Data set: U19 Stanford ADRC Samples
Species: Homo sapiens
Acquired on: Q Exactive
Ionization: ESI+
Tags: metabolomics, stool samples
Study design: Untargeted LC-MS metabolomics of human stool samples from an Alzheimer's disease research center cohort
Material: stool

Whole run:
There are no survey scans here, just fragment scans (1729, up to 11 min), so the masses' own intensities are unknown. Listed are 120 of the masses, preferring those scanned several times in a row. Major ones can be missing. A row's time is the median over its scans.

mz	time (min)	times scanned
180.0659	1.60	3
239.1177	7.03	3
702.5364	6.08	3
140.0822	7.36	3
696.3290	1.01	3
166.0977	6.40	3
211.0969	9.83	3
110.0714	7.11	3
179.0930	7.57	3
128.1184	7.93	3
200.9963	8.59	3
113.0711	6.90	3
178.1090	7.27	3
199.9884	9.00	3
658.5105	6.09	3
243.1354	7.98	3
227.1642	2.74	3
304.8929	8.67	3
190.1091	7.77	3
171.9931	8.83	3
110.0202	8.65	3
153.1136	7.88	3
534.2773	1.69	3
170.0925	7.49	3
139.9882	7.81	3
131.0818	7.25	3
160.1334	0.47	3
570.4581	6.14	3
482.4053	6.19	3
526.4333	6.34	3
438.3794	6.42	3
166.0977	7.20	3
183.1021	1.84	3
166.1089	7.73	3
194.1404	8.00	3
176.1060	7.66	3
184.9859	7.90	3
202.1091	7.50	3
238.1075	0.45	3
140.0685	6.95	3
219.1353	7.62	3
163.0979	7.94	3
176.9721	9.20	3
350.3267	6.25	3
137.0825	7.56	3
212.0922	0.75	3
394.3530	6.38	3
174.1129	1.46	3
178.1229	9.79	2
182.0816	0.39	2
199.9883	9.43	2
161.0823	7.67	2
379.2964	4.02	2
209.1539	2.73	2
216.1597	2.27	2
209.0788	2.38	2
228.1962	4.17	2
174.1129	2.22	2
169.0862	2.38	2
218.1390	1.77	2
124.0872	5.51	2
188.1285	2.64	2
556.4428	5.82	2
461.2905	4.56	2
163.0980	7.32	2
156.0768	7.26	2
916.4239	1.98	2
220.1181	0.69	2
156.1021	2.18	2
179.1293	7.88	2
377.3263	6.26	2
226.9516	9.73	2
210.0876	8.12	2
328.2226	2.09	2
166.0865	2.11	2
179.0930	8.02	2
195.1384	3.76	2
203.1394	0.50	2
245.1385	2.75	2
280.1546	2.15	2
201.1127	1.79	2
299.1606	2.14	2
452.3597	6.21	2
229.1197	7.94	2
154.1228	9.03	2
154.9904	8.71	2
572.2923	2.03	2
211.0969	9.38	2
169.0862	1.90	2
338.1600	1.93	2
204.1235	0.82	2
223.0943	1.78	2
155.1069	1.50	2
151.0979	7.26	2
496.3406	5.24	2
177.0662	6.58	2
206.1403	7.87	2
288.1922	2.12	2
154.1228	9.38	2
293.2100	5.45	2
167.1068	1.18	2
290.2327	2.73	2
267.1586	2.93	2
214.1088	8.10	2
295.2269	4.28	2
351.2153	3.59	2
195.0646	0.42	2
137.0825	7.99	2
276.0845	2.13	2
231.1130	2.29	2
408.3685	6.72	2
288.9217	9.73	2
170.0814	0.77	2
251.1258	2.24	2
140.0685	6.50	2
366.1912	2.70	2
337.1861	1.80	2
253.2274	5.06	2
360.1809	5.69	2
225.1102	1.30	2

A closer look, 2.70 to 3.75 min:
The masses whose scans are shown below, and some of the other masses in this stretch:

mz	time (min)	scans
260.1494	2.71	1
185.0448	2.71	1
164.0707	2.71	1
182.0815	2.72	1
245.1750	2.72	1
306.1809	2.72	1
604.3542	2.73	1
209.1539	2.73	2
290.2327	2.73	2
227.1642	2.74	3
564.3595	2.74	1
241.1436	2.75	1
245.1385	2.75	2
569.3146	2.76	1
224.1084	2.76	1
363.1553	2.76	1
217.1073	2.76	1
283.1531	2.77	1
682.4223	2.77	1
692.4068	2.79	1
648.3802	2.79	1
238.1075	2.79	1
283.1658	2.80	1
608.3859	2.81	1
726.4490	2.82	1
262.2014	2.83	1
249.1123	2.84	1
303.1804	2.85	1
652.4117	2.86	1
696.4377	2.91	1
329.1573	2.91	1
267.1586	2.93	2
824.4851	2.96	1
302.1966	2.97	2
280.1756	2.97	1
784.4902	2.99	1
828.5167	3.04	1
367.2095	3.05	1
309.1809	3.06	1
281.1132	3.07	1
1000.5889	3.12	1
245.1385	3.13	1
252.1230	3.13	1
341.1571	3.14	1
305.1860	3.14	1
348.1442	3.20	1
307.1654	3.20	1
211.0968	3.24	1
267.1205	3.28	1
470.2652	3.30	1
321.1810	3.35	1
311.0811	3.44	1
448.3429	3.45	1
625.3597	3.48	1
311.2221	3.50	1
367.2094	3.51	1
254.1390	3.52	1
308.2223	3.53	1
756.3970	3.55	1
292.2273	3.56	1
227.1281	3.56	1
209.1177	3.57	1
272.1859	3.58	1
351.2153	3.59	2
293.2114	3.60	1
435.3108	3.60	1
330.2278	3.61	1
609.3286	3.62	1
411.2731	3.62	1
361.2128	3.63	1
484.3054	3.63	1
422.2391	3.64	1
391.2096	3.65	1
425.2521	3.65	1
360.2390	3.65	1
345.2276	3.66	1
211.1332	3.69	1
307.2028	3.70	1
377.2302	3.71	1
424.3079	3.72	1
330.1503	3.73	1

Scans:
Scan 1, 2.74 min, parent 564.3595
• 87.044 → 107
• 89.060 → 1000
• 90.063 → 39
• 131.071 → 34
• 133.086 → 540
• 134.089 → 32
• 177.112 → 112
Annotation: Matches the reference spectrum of dodecaethylene glycol. Formula C24H50O13, ion [M+NH4]+, structure OCCOCCOCCOCCOCCOCCOCCOCCOCCOCCOCCOCCO.
Annotated peaks: 87.044 = C4H7O2+; 89.060 = C4H9O2+ from *CCOCCO; 131.071 = C6H11O3+; 133.086 = C6H13O3+ from *CCOCCOCCO; 177.112 = C8H17O4+ from *CCOCCOCCOCCO

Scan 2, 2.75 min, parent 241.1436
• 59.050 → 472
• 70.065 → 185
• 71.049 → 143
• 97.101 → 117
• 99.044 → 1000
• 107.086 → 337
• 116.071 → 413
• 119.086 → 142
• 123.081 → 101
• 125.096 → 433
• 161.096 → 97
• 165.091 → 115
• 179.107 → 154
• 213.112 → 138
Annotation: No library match. Formula: undetermined. Precursor loses C2H4 to 213.112. Small ions: 125.096 C8H13O+, 123.081 C8H11O+, 119.086 C9H11+, 107.086 C8H11+, 99.044 C5H7O2+, 97.101 C7H13+, 71.049 C4H7O+, 70.065 C4H8N+, 59.050 C3H7O+.

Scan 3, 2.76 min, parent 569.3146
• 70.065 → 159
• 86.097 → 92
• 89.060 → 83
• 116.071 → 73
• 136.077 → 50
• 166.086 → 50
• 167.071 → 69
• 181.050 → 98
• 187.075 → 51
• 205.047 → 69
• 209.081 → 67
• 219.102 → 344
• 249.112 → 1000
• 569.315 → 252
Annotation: Appears at about the same time as scan 1, and together they fit one molecule, C24H50O13, as [M+NH4]+ there and [M+Na]+ here. From this scan alone: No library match. Formula: undetermined. Small ions: 136.077 C8H10NO+, 116.071 C5H10NO2+, 89.060 C4H9O2+, 86.097 C5H12N+, 70.065 C4H8N+.

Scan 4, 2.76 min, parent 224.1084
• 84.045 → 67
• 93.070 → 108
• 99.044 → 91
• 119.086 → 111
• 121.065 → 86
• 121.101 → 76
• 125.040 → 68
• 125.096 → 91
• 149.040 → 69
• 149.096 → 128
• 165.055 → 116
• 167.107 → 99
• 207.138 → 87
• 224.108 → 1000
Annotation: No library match. Formula: undetermined.

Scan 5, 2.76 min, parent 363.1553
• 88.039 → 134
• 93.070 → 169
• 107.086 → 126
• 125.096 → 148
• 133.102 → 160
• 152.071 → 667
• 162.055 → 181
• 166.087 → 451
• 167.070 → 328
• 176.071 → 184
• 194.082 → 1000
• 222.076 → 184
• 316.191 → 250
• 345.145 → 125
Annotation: Ion C18H23N2O6+, likely [M+H]+ of C18H22N2O6; structure open. This scan alone may not settle the call. Estimated probability 0.79.
Annotated peaks: 88.039 = C3H6NO2+; 93.070 = C7H9+; 107.086 = C8H11+; 125.096 = C8H13O+; 133.102 = C10H13+; 152.071 = C8H10NO2+; 162.055 = C9H8NO2+; 166.087 = C9H12NO2+; 167.070 = C9H11O3+; 176.071 = C10H10NO2+; 194.082 = C10H12NO3+; 222.076 = C11H12NO4+; 345.145 = C18H21N2O5+ loss of H2O

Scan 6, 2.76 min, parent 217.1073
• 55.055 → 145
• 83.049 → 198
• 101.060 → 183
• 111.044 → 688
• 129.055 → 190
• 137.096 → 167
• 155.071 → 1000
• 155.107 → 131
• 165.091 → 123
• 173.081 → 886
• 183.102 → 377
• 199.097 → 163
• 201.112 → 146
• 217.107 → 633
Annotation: Tentative composition C10H17O5+. Estimated probability 0.89.
Annotated peaks: 55.055 = C4H7+; 83.049 = C5H7O+; 101.060 = C5H9O2+; 111.044 = C6H7O2+; 129.055 = C6H9O3+ loss of C4H8O2; 137.096 = C9H13O+ loss of CH4O4; 155.071 = C8H11O3+ loss of C2H6O2; 155.107 = C9H15O2+ loss of CH2O3; 173.081 = C8H13O4+ loss of C2H4O; 199.097 = C10H15O4+ loss of H2O; 217.107 = C10H17O5+ precursor

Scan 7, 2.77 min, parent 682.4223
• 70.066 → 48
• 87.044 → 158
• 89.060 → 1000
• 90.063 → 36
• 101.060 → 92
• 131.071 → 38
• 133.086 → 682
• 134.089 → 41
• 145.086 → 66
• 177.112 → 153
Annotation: Ion C29H64NO16+, likely [M+NH4]+ of C29H60O16; structure open. Estimated probability 0.78.
Annotated peaks: 87.044 = C4H7O2+; 89.060 = C4H9O2+; 101.060 = C5H9O2+; 133.086 = C6H13O3+; 145.086 = C7H13O3+; 177.112 = C8H17O4+
Chance of each structure for C29H60O16 [M+NH4]+: OCCOCCOCCOCCOCCOCCOCCOCC(O)COCCOCCOCCOCCOCCOCCO (in silico), p=9%; COC(O)COCCOCCOCCOCCOCCOCCOCCOCCOCCOCCOCCOCCOCCO, p=5%; OCCOCCOCCOCCOCCOCCOCC(O)CC(O)COCCOCCOCCOCCOCCOCCO (in silico), p=3%; none of these, p=83%

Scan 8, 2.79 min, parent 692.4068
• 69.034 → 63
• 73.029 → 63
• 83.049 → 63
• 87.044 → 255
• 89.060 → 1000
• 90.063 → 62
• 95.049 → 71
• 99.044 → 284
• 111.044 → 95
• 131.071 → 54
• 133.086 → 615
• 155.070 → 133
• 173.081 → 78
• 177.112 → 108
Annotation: Ion C30H62NO16+, likely [M+NH4]+ of C30H58O16; structure open. Estimated probability 0.95.
Annotated peaks: 69.034 = C4H5O+; 73.029 = C3H5O2+; 83.049 = C5H7O+; 87.044 = C4H7O2+; 89.060 = C4H9O2+; 95.049 = C6H7O+; 99.044 = C5H7O2+; 111.044 = C6H7O2+; 131.071 = C6H11O3+; 133.086 = C6H13O3+; 155.070 = C8H11O3+; 173.081 = C8H13O4+; 177.112 = C8H17O4+

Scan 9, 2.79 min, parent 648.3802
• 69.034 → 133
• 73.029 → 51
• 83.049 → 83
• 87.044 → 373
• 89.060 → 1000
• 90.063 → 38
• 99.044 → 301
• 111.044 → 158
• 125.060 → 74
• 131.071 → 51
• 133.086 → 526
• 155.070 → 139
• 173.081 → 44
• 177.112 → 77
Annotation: Ion C28H58NO15+, likely [M+NH4]+ of C28H54O15; structure open. Estimated probability 0.96.
Annotated peaks: 69.034 = C4H5O+; 73.029 = C3H5O2+; 83.049 = C5H7O+; 87.044 = C4H7O2+; 89.060 = C4H9O2+; 99.044 = C5H7O2+; 111.044 = C6H7O2+; 125.060 = C7H9O2+; 131.071 = C6H11O3+; 133.086 = C6H13O3+; 155.070 = C8H11O3+; 173.081 = C8H13O4+; 177.112 = C8H17O4+
Chance of each structure for C28H54O15 [M+NH4]+: OCCOCCOCCOCCOCCOCCOC1COC2C(OCCOCCOCCOCCOCCO)COC12 (in silico), p=14%; none of these, p=86%

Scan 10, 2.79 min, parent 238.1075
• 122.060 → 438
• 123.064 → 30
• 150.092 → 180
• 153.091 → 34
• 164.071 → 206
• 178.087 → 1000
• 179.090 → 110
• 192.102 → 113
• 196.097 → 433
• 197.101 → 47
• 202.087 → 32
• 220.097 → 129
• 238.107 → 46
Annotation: Composition C12H16NO4+; not identified further. Estimated probability 1.00.
Annotated peaks: 122.060 = C7H8NO+; 150.092 = C9H12NO+ loss of C3H4O3; 164.071 = C9H10NO2+ loss of C3H6O2; 178.087 = C10H12NO2+ loss of C2H4O2; 192.102 = C11H14NO2+ loss of CH2O2; 196.097 = C10H14NO3+ loss of C2H2O; 220.097 = C12H14NO3+ loss of H2O; 238.107 = C12H16NO4+ precursor

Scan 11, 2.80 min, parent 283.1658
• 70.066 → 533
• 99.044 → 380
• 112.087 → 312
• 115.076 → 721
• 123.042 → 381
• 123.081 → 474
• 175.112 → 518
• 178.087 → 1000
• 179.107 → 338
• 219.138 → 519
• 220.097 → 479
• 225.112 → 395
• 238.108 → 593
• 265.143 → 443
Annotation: Composition C14H23N2O4+; not identified further. This ion alone may not settle the call. Estimated probability 0.91.
Annotated peaks: 70.066 = C4H8N+; 99.044 = C5H7O2+; 115.076 = C6H11O2+; 123.081 = C8H11O+; 175.112 = C12H15O+; 178.087 = C10H12NO2+; 179.107 = C11H15O2+; 220.097 = C12H14NO3+; 225.112 = C12H17O4+ loss of C2H6N2; 238.108 = C12H16NO4+ loss of C2H7N

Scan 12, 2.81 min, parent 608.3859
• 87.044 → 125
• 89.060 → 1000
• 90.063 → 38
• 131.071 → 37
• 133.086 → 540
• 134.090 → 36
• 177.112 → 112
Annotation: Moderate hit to HO-PEG13-OH, OCCOCCOCCOCCOCCOCCOCCOCCOCCOCCOCCOCCOCCO; C26H54O14 as [M+NH4]+. The formula is firmer than the structure.
Annotated peaks: 87.044 = C4H7O2+; 89.060 = C4H9O2+; 133.086 = C6H13O3+; 177.112 = C8H17O4+

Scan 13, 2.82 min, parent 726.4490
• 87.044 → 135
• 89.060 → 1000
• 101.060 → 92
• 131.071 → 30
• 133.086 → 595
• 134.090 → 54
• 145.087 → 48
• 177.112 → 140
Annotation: Ion C31H68NO17+, likely [M+NH4]+ of C31H64O17; structure open. Estimated probability 0.81. Class: Glycerolipids.
Annotated peaks: 87.044 = C4H7O2+; 89.060 = C4H9O2+; 101.060 = C5H9O2+; 133.086 = C6H13O3+; 145.087 = C7H13O3+; 177.112 = C8H17O4+
Chance of each structure for C31H64O17 [M+NH4]+: OCCOCCOCCOCCOCCOCCOCCOCC(O)COCCOCCOCCOCCOCCOCCOCCO (in silico), p=7%; OCCOCCOCCOCCOCCOCCOCCOCCOCC(O)COCCOCCOCCOCCOCCOCCO (in silico), p=3%; none of these, p=90%

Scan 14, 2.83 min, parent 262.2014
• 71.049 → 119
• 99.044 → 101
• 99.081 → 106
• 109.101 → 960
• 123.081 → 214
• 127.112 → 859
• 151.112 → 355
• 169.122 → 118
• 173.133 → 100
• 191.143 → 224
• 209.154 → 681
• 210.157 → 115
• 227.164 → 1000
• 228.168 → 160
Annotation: Ion C13H28NO4+, likely [M+NH4]+ of C13H24O4; structure open. Estimated probability 0.99.
Annotated peaks: 71.049 = C4H7O+; 99.044 = C5H7O2+; 99.081 = C6H11O+; 109.101 = C8H13+; 123.081 = C8H11O+; 127.112 = C8H15O+; 151.112 = C10H15O+; 169.122 = C10H17O2+; 173.133 = C13H17+; 191.143 = C13H19O+; 209.154 = C13H21O2+ loss of 2 H2O + NH3; 227.164 = C13H23O3+ loss of H2O + NH3
Chance of each structure for C13H24O4 [M+NH4]+: CC(=O)CCC(O)C1(C)CCC(C(C)(C)O)O1, p=11%; none of these, p=89%

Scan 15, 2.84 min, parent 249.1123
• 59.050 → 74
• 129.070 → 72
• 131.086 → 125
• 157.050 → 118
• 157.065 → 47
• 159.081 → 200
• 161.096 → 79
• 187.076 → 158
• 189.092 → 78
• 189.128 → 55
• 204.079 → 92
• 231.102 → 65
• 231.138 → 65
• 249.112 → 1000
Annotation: Composition C14H17O4+; not identified further. Estimated probability 1.00.
Annotated peaks: 59.050 = C3H7O+; 129.070 = C10H9+; 131.086 = C10H11+; 157.050 = C7H9O4+ loss of C7H8; 157.065 = C11H9O+ loss of C3H8O3; 159.081 = C11H11O+ loss of C3H6O3; 161.096 = C11H13O+ loss of C3H4O3; 187.076 = C12H11O2+ loss of C2H6O2; 189.092 = C12H13O2+ loss of C2H4O2; 204.079 = C12H12O3+•; 231.102 = C14H15O3+ loss of H2O; 249.112 = C14H17O4+ precursor

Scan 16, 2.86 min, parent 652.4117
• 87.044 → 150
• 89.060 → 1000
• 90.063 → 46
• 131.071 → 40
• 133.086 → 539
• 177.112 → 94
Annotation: Level 3: C28H58O15 | [M+NH4]+ | HO-PEG14-OH or isomer | OCCOCCOCCOCCOCCOCCOCCOCCOCCOCCOCCOCCOCCOCCO.
Annotated peaks: 87.044 = C4H7O2+; 89.060 = C4H9O2+; 131.071 = C6H11O3+; 133.086 = C6H13O3+; 177.112 = C8H17O4+

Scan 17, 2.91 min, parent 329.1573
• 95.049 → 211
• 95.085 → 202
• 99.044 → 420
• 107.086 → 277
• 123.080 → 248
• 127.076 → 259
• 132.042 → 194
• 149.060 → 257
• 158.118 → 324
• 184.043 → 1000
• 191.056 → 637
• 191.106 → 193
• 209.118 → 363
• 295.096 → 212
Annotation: Tentative composition C14H26NaO7+. This ion alone may not settle the call. Estimated probability 0.87.
Annotated peaks: 95.049 = C6H7O+; 95.085 = C7H11+; 99.044 = C5H7O2+; 107.086 = C8H11+; 123.080 = C8H11O+; 127.076 = C7H11O2+; 149.060 = C9H9O2+; 191.056 = C7H11O6+; 191.106 = C12H15O2+; 209.118 = C12H17O3+

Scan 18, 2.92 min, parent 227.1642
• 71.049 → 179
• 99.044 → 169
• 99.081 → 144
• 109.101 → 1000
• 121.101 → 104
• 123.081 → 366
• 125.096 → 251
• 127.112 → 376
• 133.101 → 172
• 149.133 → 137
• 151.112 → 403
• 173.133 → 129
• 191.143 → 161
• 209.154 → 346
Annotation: Ion C13H23O3+, likely [M+H]+ of C13H22O3; structure open. Estimated probability 0.91.
Annotated peaks: 71.049 = C4H7O+; 99.044 = C5H7O2+; 99.081 = C6H11O+; 109.101 = C8H13+; 121.101 = C9H13+; 123.081 = C8H11O+; 125.096 = C8H13O+; 127.112 = C8H15O+; 133.101 = C10H13+; 149.133 = C11H17+ loss of C2H6O3; 151.112 = C10H15O+ loss of C3H8O2; 173.133 = C13H17+ loss of 3 H2O; 191.143 = C13H19O+ loss of 2 H2O; 209.154 = C13H21O2+ loss of H2O
Chance of each structure for C13H22O3 [M+H]+: 6,6-dimethyl-2,5,10-undecanetrione, CC(=O)CCCC(C)(C)C(=O)CCC(C)=O, p=19%; none of these, p=81%

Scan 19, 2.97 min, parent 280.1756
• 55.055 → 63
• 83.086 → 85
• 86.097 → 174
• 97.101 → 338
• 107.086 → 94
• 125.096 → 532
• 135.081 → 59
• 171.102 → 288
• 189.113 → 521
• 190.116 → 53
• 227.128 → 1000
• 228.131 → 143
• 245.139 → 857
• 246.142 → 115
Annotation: Composition C12H26NO6+; not identified further. Estimated probability 1.00.
Annotated peaks: 55.055 = C4H7+; 83.086 = C6H11+; 97.101 = C7H13+; 107.086 = C8H11+; 125.096 = C8H13O+; 135.081 = C9H11O+; 171.102 = C9H15O3+; 189.113 = C9H17O4+ loss of C3H9NO2; 227.128 = C12H19O4+ loss of 2 H2O + NH3; 245.139 = C12H21O5+ loss of H2O + NH3

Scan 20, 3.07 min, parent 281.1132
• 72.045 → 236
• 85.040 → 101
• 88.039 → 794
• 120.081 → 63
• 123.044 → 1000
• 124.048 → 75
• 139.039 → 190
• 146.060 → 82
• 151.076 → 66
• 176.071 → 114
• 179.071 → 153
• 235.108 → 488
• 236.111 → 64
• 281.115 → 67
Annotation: Composition C13H17N2O5+; not identified further. Estimated probability 0.96.
Annotated peaks: 72.045 = C3H6NO+; 85.040 = C3H5N2O+; 88.039 = C3H6NO2+; 120.081 = C8H10N+; 123.044 = C7H7O2+; 139.039 = C7H7O3+; 146.060 = C9H8NO+; 151.076 = C9H11O2+; 176.071 = C10H10NO2+; 179.071 = C10H11O3+; 235.108 = C12H15N2O3+ loss of CH2O2; 281.115 = C13H17N2O5+ precursor

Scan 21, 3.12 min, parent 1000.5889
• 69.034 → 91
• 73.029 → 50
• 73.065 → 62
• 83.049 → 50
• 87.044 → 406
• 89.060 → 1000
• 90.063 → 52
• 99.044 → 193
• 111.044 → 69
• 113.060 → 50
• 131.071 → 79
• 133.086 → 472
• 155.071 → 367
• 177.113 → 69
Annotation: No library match. Formula: undetermined. Small ions: 155.071 C8H11O3+, 133.086 C6H13O3+, 131.071 C6H11O3+, 113.060 C6H9O2+, 111.044 C6H7O2+, 99.044 C5H7O2+, 89.060 C4H9O2+, 87.044 C4H7O2+, 73.065 C4H9O+, 73.029 C3H5O2+, 69.034 C4H5O+.

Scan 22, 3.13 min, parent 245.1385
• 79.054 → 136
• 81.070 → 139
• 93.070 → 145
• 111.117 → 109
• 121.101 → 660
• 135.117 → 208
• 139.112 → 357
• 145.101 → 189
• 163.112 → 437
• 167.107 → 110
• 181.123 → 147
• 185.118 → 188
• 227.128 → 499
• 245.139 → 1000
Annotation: Ion C12H21O5+, likely [M+H]+ of C12H20O5; structure open. Estimated probability 0.93.
Annotated peaks: 79.054 = C6H7+; 81.070 = C6H9+; 93.070 = C7H9+; 111.117 = C8H15+; 121.101 = C9H13+; 135.117 = C10H15+; 139.112 = C9H15O+; 145.101 = C11H13+; 163.112 = C11H15O+; 167.107 = C10H15O2+ loss of C2H6O3; 181.123 = C11H17O2+ loss of CH2O2 + H2O; 185.118 = C10H17O3+ loss of C2H4O2; 227.128 = C12H19O4+ loss of H2O; 245.139 = C12H21O5+ precursor
Chance of each structure for C12H20O5 [M+H]+: Pandangolide 1a, CC1CCCCCC(O)C(=O)C(O)CC(=O)O1, p=9%; 6-[5-(carboxymethyl)oxolan-2-yl]hexanoic acid, O=C(O)CCCCCC1CCC(CC(=O)O)O1, p=5%; O=C(O)CCCCCCCC1OC(=O)CC1O, p=3%; none of these, p=83%

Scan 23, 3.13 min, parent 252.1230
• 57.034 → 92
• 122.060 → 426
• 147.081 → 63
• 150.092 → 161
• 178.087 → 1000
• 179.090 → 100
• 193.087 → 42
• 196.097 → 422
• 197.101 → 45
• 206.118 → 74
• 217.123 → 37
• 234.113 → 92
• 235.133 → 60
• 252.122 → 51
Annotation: Ion C13H18NO4+, likely [M+H]+ of C13H17NO4; structure open. Estimated probability 0.99.
Annotated peaks: 57.034 = C3H5O+; 122.060 = C7H8NO+; 147.081 = C10H11O+; 150.092 = C9H12NO+; 178.087 = C10H12NO2+ loss of C3H6O2; 193.087 = C11H13O3+ loss of C2H5NO; 196.097 = C10H14NO3+ loss of C3H4O; 206.118 = C12H16NO2+ loss of CH2O2; 234.113 = C13H16NO3+ loss of H2O; 252.122 = C13H18NO4+ precursor

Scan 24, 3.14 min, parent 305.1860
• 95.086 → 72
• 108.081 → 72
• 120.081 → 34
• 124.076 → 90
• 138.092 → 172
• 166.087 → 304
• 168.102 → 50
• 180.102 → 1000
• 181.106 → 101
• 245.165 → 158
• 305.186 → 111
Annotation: Composition C17H25N2O3+; not identified further. Estimated probability 0.98.
Annotated peaks: 95.086 = C7H11+; 108.081 = C7H10N+; 124.076 = C7H10NO+; 138.092 = C8H12NO+; 166.087 = C9H12NO2+; 168.102 = C9H14NO2+; 180.102 = C10H14NO2+; 245.165 = C15H21N2O+ loss of C2H4O2; 305.186 = C17H25N2O3+ precursor

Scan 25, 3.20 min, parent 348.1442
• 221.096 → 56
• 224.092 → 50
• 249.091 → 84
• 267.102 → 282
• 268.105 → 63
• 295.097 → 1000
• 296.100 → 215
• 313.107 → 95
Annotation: Ion C18H22NO6+, likely [M+NH4]+ of C18H18O6; structure open. Estimated probability 0.98.
Annotated peaks: 221.096 = C16H13O+; 224.092 = C11H14NO4+; 249.091 = C17H13O2+; 267.102 = C17H15O3+; 295.097 = C18H15O4+ loss of 2 H2O + NH3; 313.107 = C18H17O5+ loss of H2O + NH3
Chance of each structure for C18H18O6 [M+NH4]+: O=C(O)CCc1ccc(O)c(-c2cc(CCC(=O)O)ccc2O)c1, p=21%; 2,2-bis(3-hydroxyphenyl)hexanedioic acid, O=C(O)CCCC(C(=O)O)(c1cccc(O)c1)c1cccc(O)c1, p=5%; none of these, p=74%

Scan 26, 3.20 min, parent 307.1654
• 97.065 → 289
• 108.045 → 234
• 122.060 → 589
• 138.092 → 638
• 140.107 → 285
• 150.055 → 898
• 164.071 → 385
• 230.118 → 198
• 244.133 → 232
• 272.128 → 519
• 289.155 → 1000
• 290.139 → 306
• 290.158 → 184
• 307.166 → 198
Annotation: Composition C16H23N2O4+; not identified further. Estimated probability 0.98.
Annotated peaks: 97.065 = C6H9O+; 108.045 = C6H6NO+; 122.060 = C7H8NO+; 138.092 = C8H12NO+; 140.107 = C8H14NO+; 150.055 = C8H8NO2+; 164.071 = C9H10NO2+; 230.118 = C14H16NO2+ loss of C2H7NO2; 244.133 = C15H18NO2+ loss of CH5NO2; 272.128 = C16H18NO3+ loss of H2O + NH3; 289.155 = C16H21N2O3+ loss of H2O; 290.139 = C16H20NO4+ loss of NH3; 307.166 = C16H23N2O4+ precursor

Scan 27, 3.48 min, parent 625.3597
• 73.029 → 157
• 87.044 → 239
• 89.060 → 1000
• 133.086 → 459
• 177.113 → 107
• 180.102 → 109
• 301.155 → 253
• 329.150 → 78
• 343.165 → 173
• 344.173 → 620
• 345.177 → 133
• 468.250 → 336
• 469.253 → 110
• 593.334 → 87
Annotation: Tentative composition C34H49N4O7+. This scan alone may not settle the call. Estimated probability 0.76.
Annotated peaks: 73.029 = C3H5O2+; 87.044 = C4H7O2+; 180.102 = C10H14NO2+; 301.155 = C17H21N2O3+; 329.150 = C18H21N2O4+; 343.165 = C19H23N2O4+; 344.173 = C19H24N2O4+•; 468.250 = C26H34N3O5+; 593.334 = C33H45N4O6+ loss of CH4O

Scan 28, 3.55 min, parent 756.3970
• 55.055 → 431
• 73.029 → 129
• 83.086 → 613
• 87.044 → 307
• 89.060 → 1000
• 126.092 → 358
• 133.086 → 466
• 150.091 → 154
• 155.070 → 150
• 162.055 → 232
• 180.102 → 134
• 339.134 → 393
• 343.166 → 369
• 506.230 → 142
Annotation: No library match. Formula: undetermined. Small ions: 155.070 C8H11O3+, 150.091 C9H12NO+, 133.086 C6H13O3+, 126.092 C7H12NO+, 89.060 C4H9O2+, 87.044 C4H7O2+, 83.086 C6H11+, 73.029 C3H5O2+, 55.055 C4H7+.

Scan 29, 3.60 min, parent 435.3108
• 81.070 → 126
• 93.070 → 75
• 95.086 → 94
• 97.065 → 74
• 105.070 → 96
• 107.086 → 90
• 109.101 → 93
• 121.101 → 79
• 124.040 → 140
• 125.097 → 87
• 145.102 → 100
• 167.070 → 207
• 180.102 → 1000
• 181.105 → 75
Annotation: Tentative composition C26H43O5+. Much of the strong signal is not assigned to this ion.

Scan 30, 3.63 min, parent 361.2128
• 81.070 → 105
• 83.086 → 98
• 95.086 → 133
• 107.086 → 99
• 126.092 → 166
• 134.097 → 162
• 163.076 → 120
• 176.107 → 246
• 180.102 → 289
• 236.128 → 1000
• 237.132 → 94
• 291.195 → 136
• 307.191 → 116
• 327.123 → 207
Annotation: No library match. Formula candidates: C20H29N2O4+ 0.64. The first would be C20H28N2O4 as [M+H]+. Assuming C20H29N2O4+: fragment formulas: 307.191 C18H27O4+, 291.195 C18H27O3+, 236.128 C13H18NO3+, 180.102 C10H14NO2+, 176.107 C11H14NO+, 163.076 C10H11O2+, 134.097 C9H12N+, 126.092 C7H12NO+, 107.086 C8H11+, 95.086 C7H11+, 83.086 C6H11+, 81.070 C6H9+.

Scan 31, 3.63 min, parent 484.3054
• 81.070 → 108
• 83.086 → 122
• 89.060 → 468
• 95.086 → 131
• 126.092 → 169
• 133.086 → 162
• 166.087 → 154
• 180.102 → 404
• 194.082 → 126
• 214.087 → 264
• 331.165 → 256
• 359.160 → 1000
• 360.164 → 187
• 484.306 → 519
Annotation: Tentative composition C29H42NO5+. This scan alone may not settle the call. Estimated probability 0.78.
Annotated peaks: 81.070 = C6H9+; 83.086 = C6H11+; 95.086 = C7H11+; 126.092 = C7H12NO+; 166.087 = C9H12NO2+; 180.102 = C10H14NO2+; 194.082 = C10H12NO3+; 214.087 = C13H12NO2+; 484.306 = C29H42NO5+ precursor

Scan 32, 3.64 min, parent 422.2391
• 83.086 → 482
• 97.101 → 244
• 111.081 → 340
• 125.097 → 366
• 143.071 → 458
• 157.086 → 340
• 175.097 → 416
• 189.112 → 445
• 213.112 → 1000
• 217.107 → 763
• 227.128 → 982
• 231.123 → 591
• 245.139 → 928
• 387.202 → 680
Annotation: Tentative composition C19H36NO9+.
Annotated peaks: 83.086 = C6H11+; 97.101 = C7H13+; 111.081 = C7H11O+; 125.097 = C8H13O+; 143.071 = C7H11O3+; 157.086 = C8H13O3+; 175.097 = C8H15O4+; 189.112 = C9H17O4+; 213.112 = C11H17O4+; 217.107 = C10H17O5+; 227.128 = C12H19O4+; 231.123 = C11H19O5+; 245.139 = C12H21O5+; 387.202 = C19H31O8+ loss of H2O + NH3

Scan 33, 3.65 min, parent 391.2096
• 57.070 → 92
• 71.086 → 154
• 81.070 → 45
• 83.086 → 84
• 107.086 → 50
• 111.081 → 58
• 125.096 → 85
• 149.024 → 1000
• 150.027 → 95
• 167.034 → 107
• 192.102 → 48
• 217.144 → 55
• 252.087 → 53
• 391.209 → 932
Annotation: Tentative composition C20H32NaO6+. Estimated probability 0.67.
Annotated peaks: 57.070 = C4H9+; 71.086 = C5H11+; 81.070 = C6H9+; 83.086 = C6H11+; 107.086 = C8H11+; 111.081 = C7H11O+; 125.096 = C8H13O+; 149.024 = C8H5O3+; 167.034 = C8H7O4+; 217.144 = C11H21O4+; 391.209 = C20H32NaO6+ precursor

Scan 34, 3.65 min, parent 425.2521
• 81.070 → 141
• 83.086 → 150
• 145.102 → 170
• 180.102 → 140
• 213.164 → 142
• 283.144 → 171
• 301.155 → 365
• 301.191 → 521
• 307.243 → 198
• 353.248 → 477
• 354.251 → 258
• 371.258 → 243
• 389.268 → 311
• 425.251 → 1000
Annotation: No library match. Formula: undetermined. Small ions: 145.102 C11H13+, 83.086 C6H11+, 81.070 C6H9+.

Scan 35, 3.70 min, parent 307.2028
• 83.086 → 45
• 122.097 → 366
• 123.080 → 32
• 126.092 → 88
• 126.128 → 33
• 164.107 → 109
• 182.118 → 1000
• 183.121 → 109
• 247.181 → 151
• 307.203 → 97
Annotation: Tentative composition C17H27N2O3+. Estimated probability 0.51.
Annotated peaks: 83.086 = C6H11+; 122.097 = C8H12N+; 126.092 = C7H12NO+; 164.107 = C10H14NO+; 182.118 = C10H16NO2+; 247.181 = C15H23N2O+ loss of C2H4O2; 307.203 = C17H27N2O3+ precursor

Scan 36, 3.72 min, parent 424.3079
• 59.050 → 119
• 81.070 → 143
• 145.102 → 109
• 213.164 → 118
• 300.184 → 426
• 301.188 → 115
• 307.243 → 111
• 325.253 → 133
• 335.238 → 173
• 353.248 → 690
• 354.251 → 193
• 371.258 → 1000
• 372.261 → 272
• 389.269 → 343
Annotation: Likely 3-alpha-7-beta-12-keto, CC(CCC(=O)O)C1CCC2C3C(O)CC4CC(O)CCC4(C)C3CC(=O)C12C or a close isomer (C24H38O5, [M+NH4]+). Estimated probability 0.82. Class: Steroids and steroid derivatives.
Annotated peaks: 59.050 = C3H7O+; 81.070 = C6H9+; 145.102 = C11H13+; 213.164 = C16H21+; 307.243 = C23H31+; 325.253 = C23H33O+; 335.238 = C24H31O+; 353.248 = C24H33O2+; 371.258 = C24H35O3+ loss of 2 H2O + NH3; 389.269 = C24H37O4+ loss of H2O + NH3
Chance of each structure for C24H38O5 [M+NH4]+: 3-alpha-7-beta-12-keto, CC(CCC(=O)O)C1CCC2C3C(O)CC4CC(O)CCC4(C)C3CC(=O)C12C, p=45%; CC(CCC(=O)O)C1CCC2C3C(=O)C(O)C4CC(O)CCC4(C)C3CCC12C, p=5%; 3alpha,12beta-Dihydroxy-11-oxo-5beta-cholan-24-oic Acid, CC(CCC(=O)O)C1CCC2C3CCC4CC(O)CCC4(C)C3C(=O)C(O)C12C, p=4%; CC(CCC(=O)O)C1CCC2C3OC(=O)CC4CC(O)CCC4(C)C3CCC12C, p=3%; CC(CCC(=O)O)C1CC(=O)C2C3CCC4CC(O)CCC4(C)C3CC(O)C12C, p=3%; none of these, p=40%

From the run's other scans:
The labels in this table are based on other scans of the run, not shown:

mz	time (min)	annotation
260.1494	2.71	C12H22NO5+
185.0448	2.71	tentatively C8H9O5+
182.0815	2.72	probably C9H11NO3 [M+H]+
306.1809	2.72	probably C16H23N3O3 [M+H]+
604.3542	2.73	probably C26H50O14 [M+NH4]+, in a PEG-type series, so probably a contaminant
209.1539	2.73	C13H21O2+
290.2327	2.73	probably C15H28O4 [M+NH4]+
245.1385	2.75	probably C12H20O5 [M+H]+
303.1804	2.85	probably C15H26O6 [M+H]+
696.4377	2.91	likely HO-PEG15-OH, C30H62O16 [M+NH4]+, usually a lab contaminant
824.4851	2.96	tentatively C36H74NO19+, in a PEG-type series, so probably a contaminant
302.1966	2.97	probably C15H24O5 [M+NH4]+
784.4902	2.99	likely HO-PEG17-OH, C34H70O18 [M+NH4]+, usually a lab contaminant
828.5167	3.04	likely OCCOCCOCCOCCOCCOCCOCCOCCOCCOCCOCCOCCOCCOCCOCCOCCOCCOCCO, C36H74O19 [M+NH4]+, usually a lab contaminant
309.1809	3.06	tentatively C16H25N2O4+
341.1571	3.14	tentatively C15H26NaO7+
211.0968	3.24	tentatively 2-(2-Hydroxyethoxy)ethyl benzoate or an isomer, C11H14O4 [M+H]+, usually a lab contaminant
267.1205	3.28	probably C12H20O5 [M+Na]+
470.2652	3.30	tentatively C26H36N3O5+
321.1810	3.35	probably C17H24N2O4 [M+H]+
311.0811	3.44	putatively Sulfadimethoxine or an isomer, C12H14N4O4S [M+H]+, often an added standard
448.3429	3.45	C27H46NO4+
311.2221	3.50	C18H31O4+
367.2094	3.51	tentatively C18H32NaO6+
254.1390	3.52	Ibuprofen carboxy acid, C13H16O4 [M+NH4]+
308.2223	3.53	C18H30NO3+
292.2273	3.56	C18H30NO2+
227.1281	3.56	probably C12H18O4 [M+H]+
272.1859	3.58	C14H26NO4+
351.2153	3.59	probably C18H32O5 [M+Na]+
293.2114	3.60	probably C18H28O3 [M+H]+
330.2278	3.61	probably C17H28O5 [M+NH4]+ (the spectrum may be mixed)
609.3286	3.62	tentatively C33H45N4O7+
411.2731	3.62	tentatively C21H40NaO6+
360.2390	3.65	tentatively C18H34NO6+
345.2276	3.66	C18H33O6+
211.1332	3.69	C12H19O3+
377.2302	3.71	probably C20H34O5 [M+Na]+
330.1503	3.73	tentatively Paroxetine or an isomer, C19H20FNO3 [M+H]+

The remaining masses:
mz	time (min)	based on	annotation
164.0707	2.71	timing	probably [M+H-H2O]+ of the molecule that gives 182.0815 (C9H11NO3)
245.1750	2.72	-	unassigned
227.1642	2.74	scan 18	probably C13H22O3 [M+H]+
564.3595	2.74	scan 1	putatively dodecaethylene glycol, C24H50O13 [M+NH4]+, usually a lab contaminant
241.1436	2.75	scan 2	unassigned
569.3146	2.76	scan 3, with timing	probably [M+Na]+ of the molecule that gives 564.3595 (putatively dodecaethylene glycol), usually a lab contaminant
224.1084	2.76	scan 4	unassigned
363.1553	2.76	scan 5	probably C18H22N2O6 [M+H]+
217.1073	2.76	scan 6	tentatively C10H17O5+
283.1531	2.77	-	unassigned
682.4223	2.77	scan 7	probably C29H60O16 [M+NH4]+
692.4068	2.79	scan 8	probably C30H58O16 [M+NH4]+, in a PEG-type series, so probably a contaminant
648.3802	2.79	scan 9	probably C28H54O15 [M+NH4]+, in a PEG-type series, so probably a contaminant
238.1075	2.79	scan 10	C12H16NO4+
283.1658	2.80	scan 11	probably C14H23N2O4+
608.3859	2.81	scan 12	tentatively HO-PEG13-OH or an isomer, C26H54O14 [M+NH4]+, usually a lab contaminant
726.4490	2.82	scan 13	probably C31H64O17 [M+NH4]+
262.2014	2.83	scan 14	probably C13H24O4 [M+NH4]+
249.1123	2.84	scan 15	C14H17O4+
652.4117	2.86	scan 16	tentatively HO-PEG14-OH or an isomer, C28H58O15 [M+NH4]+, usually a lab contaminant
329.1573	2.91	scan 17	tentatively C14H26NaO7+
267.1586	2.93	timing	probably [M+H-H2O]+ of the molecule that gives 302.1966 (C15H24O5)
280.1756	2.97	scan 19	C12H26NO6+
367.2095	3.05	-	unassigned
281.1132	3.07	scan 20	C13H17N2O5+
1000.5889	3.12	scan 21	unassigned
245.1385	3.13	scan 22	probably C12H20O5 [M+H]+
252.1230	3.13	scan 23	probably C13H17NO4 [M+H]+
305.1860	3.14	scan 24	C17H25N2O3+
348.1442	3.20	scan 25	probably C18H18O6 [M+NH4]+
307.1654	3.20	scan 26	C16H23N2O4+
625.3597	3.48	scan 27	tentatively C34H49N4O7+
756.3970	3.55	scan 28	unassigned
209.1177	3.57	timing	probably [M+H-H2O]+ of the molecule that gives 227.1281 (C12H18O4)
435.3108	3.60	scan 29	tentatively C26H43O5+ (the spectrum may be mixed)
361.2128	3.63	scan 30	unassigned
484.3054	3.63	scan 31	tentatively C29H42NO5+
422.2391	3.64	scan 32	tentatively C19H36NO9+
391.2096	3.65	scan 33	tentatively C20H32NaO6+
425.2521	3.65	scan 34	unassigned
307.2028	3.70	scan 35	tentatively C17H27N2O3+
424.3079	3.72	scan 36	likely 3-alpha-7-beta-12-keto or an isomer, C24H38O5 [M+NH4]+

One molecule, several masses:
- At 2.72 min, 2 masses probably come from one molecule, C9H11NO3: 182.0815 [M+H]+ and 164.0707 [M+H-H2O]+.
- At 2.74 min, 2 masses probably come from one molecule, putatively dodecaethylene glycol (C24H50O13), usually a lab contaminant: 564.3595 [M+NH4]+ and 569.3146 [M+Na]+.
- At 2.97 min, 2 masses probably come from one molecule, C15H24O5: 302.1966 [M+NH4]+ and 267.1586 [M+H-H2O]+.
- At 3.56 min, 2 masses probably come from one molecule, C12H18O4: 227.1281 [M+H]+ and 209.1177 [M+H-H2O]+.